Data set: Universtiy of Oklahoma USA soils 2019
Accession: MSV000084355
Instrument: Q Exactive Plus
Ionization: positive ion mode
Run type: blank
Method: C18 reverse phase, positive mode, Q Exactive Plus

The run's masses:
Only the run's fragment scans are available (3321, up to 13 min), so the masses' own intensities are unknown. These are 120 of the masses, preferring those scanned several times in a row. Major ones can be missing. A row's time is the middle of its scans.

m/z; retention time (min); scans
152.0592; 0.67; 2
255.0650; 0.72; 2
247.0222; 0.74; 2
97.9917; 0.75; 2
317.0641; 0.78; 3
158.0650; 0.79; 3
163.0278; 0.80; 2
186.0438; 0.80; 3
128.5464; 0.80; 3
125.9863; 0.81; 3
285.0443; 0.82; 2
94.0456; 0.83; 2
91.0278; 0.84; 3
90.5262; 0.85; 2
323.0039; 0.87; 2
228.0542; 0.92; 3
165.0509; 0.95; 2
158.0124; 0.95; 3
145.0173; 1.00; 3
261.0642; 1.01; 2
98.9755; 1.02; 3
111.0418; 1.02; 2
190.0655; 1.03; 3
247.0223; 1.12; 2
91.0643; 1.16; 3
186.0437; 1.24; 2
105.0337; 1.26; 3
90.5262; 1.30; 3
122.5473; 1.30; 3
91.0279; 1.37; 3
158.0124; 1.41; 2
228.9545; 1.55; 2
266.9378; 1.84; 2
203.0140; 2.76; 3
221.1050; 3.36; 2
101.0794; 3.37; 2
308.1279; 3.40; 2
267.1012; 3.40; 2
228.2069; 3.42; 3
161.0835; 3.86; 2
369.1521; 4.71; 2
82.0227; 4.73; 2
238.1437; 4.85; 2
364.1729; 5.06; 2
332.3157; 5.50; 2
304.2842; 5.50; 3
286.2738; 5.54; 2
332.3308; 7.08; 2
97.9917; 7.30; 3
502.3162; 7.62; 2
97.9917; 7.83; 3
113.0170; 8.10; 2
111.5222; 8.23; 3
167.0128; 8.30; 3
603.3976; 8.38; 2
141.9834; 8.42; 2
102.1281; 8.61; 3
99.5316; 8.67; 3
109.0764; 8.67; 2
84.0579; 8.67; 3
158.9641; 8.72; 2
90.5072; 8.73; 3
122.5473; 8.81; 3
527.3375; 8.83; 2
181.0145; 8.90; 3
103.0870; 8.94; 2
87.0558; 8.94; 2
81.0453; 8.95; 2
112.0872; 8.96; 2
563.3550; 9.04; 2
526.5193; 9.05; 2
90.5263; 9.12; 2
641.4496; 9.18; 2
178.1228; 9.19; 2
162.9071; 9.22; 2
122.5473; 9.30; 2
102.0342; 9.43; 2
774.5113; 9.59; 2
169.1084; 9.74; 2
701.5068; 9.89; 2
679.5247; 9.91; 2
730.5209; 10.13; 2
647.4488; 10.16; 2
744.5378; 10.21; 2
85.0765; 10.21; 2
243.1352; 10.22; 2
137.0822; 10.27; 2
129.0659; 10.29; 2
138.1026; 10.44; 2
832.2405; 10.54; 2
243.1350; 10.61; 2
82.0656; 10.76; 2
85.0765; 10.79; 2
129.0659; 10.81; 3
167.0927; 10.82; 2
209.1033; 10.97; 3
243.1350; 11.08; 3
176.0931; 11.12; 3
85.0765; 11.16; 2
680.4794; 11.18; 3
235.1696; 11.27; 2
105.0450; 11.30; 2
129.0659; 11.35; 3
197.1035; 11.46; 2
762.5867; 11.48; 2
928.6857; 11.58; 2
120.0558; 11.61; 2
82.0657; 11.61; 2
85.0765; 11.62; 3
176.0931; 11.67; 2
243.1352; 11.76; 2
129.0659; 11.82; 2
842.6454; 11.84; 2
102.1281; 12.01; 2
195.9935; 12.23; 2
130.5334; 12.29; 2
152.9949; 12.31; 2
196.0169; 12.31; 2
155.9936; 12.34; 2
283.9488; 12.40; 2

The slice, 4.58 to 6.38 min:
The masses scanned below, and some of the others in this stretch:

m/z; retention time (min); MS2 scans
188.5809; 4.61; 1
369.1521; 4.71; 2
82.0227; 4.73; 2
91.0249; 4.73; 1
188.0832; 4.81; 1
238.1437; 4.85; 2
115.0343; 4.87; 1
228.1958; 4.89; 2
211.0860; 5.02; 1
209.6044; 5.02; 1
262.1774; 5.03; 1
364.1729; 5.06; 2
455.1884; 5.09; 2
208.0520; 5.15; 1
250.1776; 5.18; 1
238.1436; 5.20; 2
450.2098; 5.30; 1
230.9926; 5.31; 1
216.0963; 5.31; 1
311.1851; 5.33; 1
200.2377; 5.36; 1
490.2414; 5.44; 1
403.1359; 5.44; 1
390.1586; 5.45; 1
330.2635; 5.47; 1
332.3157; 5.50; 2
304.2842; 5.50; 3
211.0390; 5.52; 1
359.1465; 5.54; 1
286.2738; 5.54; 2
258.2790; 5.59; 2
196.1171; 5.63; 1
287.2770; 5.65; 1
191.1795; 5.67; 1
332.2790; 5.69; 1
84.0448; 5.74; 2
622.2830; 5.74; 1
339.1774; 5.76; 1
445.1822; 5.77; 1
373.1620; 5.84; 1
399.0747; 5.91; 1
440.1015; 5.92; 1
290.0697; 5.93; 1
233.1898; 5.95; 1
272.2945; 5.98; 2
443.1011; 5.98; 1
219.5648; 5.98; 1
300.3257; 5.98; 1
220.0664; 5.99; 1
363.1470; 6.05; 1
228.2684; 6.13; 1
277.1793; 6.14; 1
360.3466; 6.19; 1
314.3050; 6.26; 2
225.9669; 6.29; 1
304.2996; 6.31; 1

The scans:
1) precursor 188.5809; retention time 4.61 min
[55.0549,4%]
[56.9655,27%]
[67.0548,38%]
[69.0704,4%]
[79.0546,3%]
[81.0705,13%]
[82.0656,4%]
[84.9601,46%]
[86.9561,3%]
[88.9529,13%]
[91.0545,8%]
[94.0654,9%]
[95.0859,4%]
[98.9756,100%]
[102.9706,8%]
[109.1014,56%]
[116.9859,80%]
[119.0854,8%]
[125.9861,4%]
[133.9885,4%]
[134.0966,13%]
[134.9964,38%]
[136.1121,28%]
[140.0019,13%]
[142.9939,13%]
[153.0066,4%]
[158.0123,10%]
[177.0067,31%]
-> No confident formula. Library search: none.

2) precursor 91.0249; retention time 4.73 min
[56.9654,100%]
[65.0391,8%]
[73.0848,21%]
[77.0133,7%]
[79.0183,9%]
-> No confident formula. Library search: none.

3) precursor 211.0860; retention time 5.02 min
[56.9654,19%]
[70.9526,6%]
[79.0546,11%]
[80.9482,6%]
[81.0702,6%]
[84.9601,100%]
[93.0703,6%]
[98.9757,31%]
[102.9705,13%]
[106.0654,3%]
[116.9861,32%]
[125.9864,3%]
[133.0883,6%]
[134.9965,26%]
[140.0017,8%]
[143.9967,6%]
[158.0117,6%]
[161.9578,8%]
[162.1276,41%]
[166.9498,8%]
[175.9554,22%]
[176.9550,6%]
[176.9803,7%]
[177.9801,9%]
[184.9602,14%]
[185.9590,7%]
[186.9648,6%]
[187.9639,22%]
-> Small ions: 93.0703 C7H9+, 81.0702 C6H9+, 79.0546 C6H7+. No confident formula. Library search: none.

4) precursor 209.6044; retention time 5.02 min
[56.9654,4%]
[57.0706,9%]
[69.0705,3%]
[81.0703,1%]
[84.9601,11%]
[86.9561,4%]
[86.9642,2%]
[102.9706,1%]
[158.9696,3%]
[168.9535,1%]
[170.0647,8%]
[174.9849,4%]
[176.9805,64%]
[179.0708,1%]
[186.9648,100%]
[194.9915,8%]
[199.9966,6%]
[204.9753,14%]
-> Reads as inorganic or metal-containing ion. Estimated probability 0.80.

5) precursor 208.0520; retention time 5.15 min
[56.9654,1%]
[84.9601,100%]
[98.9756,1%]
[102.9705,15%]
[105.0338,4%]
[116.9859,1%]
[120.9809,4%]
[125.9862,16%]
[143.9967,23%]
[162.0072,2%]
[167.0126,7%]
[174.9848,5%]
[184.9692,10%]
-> Tentative composition C12H11KN+. This ion alone may not settle the call. Some main peaks are unassigned, so the spectrum may be mixed.

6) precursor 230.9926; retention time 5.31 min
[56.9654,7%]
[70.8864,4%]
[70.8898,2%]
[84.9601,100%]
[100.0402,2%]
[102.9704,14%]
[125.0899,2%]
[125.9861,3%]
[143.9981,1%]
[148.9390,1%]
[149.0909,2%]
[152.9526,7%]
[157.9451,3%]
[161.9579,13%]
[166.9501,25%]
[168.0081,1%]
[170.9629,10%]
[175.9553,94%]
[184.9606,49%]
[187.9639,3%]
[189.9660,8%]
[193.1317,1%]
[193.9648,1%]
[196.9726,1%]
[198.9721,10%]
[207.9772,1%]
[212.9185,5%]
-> Reads as inorganic or metal-containing ion. Estimated probability 0.80.

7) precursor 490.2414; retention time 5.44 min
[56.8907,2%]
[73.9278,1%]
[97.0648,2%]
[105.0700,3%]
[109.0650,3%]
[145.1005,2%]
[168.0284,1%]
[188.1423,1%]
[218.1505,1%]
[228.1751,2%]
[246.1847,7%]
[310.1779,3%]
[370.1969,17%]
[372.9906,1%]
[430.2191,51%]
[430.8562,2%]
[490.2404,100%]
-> C24H37NNaO8+; most likely C24H37NO8 as [M+Na]+. No structure assigned. Estimated probability 0.72.

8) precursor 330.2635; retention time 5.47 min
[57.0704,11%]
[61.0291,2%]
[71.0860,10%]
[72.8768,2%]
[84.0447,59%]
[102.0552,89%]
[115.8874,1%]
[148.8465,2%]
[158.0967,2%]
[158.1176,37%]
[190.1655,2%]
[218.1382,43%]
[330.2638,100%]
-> C18H36NO4+; most likely C18H35NO4 as [M+H]+. No structure assigned. Estimated probability 0.83.

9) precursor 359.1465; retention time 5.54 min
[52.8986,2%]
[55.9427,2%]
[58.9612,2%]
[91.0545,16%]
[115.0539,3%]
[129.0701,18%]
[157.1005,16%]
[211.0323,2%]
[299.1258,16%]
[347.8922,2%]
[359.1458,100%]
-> C18H24NaO6+; most likely C18H24O6 as [M+Na]+. No structure assigned. Estimated probability 0.96.
Candidates for C18H24O6 [M+Na]+, with the chance of each: CC(=O)OCC(CCc1ccccc1)(COC(C)=O)COC(C)=O (in silico): 0.07; [(3R,4S,6R)-4,6-diacetyloxy-6-phenylhexan-3-yl] acetate, CCC(OC(C)=O)C(CC(OC(C)=O)c1ccccc1)OC(C)=O: 0.05; CC(=O)OC(C)c1cc(C(C)OC(C)=O)cc(C(C)OC(C)=O)c1: 0.04; something else: 0.84

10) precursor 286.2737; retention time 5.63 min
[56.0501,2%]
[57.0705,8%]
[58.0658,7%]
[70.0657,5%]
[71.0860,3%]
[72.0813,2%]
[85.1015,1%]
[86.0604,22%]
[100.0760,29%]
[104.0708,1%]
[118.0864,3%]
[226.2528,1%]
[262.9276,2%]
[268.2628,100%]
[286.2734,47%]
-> C17H36NO2+; most likely C17H35NO2 as [M+H]+. No structure assigned. Estimated probability 0.90.

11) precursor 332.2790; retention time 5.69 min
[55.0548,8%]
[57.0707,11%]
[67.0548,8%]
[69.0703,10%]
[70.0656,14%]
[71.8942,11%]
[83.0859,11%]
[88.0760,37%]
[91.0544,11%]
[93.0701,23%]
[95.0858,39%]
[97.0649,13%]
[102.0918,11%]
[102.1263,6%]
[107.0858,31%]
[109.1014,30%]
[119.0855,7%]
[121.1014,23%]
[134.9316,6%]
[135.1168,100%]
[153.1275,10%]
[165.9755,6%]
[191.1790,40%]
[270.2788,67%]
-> Ion formula C18H38NO4+; adduct and structure open. Estimated probability 0.96.

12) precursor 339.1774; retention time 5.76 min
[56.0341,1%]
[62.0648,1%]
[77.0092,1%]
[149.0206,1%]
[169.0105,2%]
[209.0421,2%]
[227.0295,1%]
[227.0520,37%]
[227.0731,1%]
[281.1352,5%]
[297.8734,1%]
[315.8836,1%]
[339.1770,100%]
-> C16H28NaO6+; most likely C16H28O6 as [M+Na]+. No structure assigned. Estimated probability 0.92.

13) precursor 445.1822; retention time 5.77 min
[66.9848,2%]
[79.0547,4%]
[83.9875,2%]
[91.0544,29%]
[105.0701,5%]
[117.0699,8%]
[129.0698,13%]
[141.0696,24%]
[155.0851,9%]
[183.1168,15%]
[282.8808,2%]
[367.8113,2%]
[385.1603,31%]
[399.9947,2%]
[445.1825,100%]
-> Neutral losses: C2H4O2 to 385.1603. C22H30NaO8+; most likely C22H30O8 as [M+Na]+. No structure assigned. Estimated probability 0.78.

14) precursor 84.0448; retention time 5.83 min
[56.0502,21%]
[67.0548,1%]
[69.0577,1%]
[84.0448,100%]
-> Neutral losses: CO to 56.0502. C4H6NO+; most likely C4H5NO as [M+H]+. No structure assigned. Estimated probability 0.80.

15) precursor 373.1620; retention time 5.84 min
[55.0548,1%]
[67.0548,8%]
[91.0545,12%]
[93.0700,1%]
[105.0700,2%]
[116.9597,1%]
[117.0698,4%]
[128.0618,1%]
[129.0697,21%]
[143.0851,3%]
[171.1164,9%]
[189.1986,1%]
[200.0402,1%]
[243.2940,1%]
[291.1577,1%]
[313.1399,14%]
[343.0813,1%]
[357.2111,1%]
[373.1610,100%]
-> C19H26NaO6+; most likely C19H26O6 as [M+Na]+. No structure assigned. Estimated probability 0.98.

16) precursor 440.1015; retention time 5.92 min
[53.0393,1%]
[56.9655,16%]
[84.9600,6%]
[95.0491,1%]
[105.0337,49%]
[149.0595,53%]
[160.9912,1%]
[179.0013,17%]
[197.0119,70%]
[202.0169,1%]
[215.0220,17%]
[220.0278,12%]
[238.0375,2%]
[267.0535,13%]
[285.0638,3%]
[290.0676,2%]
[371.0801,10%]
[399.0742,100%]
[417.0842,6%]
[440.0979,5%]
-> Level 4: C19H22NO9S+.

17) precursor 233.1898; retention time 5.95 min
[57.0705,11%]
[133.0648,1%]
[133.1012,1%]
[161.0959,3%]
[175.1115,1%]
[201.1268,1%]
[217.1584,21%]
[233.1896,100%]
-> Ion formula C16H25O+; adduct and structure open. Estimated probability 0.99.

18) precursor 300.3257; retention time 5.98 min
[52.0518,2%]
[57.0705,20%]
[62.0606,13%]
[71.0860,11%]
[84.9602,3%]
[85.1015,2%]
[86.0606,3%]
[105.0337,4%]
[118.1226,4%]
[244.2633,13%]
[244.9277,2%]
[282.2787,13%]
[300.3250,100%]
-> C19H42NO+; most likely C19H41NO as [M+H]+. No structure assigned. Estimated probability 0.92.

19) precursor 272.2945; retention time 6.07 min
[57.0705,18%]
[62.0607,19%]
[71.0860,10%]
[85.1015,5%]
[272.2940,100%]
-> C17H38NO+; most likely C17H37NO as [M+H]+. No structure assigned. Estimated probability 0.99.
Candidates for C17H37NO [M+H]+, with the chance of each: CCCCCCCCCCCCCC(C)NCCO (in silico): 0.12; 2-pentadecoxyethanamine, CCCCCCCCCCCCCCCOCCN: 0.10; something else: 0.78

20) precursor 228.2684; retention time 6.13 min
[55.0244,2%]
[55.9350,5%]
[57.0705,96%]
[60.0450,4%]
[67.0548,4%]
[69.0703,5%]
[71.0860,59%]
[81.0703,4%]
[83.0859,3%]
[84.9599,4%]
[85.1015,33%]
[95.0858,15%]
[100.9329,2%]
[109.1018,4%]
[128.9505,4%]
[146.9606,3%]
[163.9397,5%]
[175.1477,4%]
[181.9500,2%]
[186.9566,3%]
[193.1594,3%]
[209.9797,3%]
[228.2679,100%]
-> Ion formula C15H34N+; adduct and structure open. Estimated probability 1.00.

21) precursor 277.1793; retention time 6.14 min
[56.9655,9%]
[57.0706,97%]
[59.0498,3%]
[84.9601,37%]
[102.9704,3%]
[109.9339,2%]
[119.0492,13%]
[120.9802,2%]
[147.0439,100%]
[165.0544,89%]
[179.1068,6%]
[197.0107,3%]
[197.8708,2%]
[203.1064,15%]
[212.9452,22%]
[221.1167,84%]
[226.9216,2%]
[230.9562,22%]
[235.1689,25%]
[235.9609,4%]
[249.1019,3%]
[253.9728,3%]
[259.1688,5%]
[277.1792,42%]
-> Ion formula C17H25O3+; adduct and structure open. Estimated probability 0.97.

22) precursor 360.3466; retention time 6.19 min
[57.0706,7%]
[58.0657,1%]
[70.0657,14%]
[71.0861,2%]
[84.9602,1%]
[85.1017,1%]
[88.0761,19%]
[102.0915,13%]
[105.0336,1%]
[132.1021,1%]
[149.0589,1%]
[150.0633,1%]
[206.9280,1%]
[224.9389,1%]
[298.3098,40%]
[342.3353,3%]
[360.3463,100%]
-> C21H46NO3+; most likely C21H45NO3 as [M+H]+. No structure assigned. Estimated probability 0.99.
Candidates for C21H45NO3 [M+H]+, with the chance of each: CCCCCCCCCCCCCCCN(CCO)CCOCCO (in silico): 0.22; something else: 0.78

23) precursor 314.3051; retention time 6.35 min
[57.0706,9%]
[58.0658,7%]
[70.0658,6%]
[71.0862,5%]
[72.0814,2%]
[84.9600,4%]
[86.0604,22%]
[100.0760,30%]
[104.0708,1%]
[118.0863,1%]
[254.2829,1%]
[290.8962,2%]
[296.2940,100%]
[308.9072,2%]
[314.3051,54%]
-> C19H40NO2+; most likely C19H39NO2 as [M+H]+. No structure assigned. Estimated probability 0.87.

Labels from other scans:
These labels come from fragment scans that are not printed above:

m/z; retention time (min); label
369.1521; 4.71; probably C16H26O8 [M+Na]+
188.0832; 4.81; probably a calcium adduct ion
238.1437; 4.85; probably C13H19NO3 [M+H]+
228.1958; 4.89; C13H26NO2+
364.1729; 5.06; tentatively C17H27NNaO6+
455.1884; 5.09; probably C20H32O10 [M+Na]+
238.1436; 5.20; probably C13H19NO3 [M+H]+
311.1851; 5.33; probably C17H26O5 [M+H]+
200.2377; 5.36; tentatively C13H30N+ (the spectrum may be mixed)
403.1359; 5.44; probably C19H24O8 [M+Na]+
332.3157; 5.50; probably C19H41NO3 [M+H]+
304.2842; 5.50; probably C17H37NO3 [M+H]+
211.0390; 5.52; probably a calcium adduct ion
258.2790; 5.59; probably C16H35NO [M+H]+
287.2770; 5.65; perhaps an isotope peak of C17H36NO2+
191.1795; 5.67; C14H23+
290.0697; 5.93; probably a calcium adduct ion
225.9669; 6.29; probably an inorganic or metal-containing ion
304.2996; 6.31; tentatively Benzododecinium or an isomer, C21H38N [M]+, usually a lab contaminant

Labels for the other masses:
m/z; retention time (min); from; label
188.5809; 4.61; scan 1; unlabelled
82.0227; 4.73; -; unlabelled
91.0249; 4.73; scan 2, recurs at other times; unlabelled (perhaps background, or a peak's tail)
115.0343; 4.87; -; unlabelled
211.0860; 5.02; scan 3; unlabelled
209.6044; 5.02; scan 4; probably an inorganic or metal-containing ion
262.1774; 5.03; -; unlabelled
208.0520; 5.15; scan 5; tentatively C12H11KN+ (the spectrum may be mixed)
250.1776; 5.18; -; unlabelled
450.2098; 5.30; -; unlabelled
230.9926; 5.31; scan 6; probably an inorganic or metal-containing ion
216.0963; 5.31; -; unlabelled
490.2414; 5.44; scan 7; probably C24H37NO8 [M+Na]+
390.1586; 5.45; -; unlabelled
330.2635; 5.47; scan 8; probably C18H35NO4 [M+H]+
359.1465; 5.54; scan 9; probably C18H24O6 [M+Na]+
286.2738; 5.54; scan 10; probably C17H35NO2 [M+H]+
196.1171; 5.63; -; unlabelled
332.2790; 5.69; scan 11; C18H38NO4+
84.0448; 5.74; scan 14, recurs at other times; probably C4H5NO [M+H]+ (perhaps background, or a peak's tail)
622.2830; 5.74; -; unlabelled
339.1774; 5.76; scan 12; probably C16H28O6 [M+Na]+
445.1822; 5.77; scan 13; probably C22H30O8 [M+Na]+
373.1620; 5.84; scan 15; probably C19H26O6 [M+Na]+
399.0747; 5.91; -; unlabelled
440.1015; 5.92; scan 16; C19H22NO9S+
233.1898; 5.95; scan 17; C16H25O+
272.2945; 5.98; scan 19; probably C17H37NO [M+H]+
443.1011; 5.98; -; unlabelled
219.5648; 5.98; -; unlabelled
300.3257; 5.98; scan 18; probably C19H41NO [M+H]+
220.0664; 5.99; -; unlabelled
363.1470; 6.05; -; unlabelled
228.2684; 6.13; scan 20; C15H34N+
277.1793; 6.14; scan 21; C17H25O3+
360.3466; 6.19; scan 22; probably C21H45NO3 [M+H]+
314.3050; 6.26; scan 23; probably C19H39NO2 [M+H]+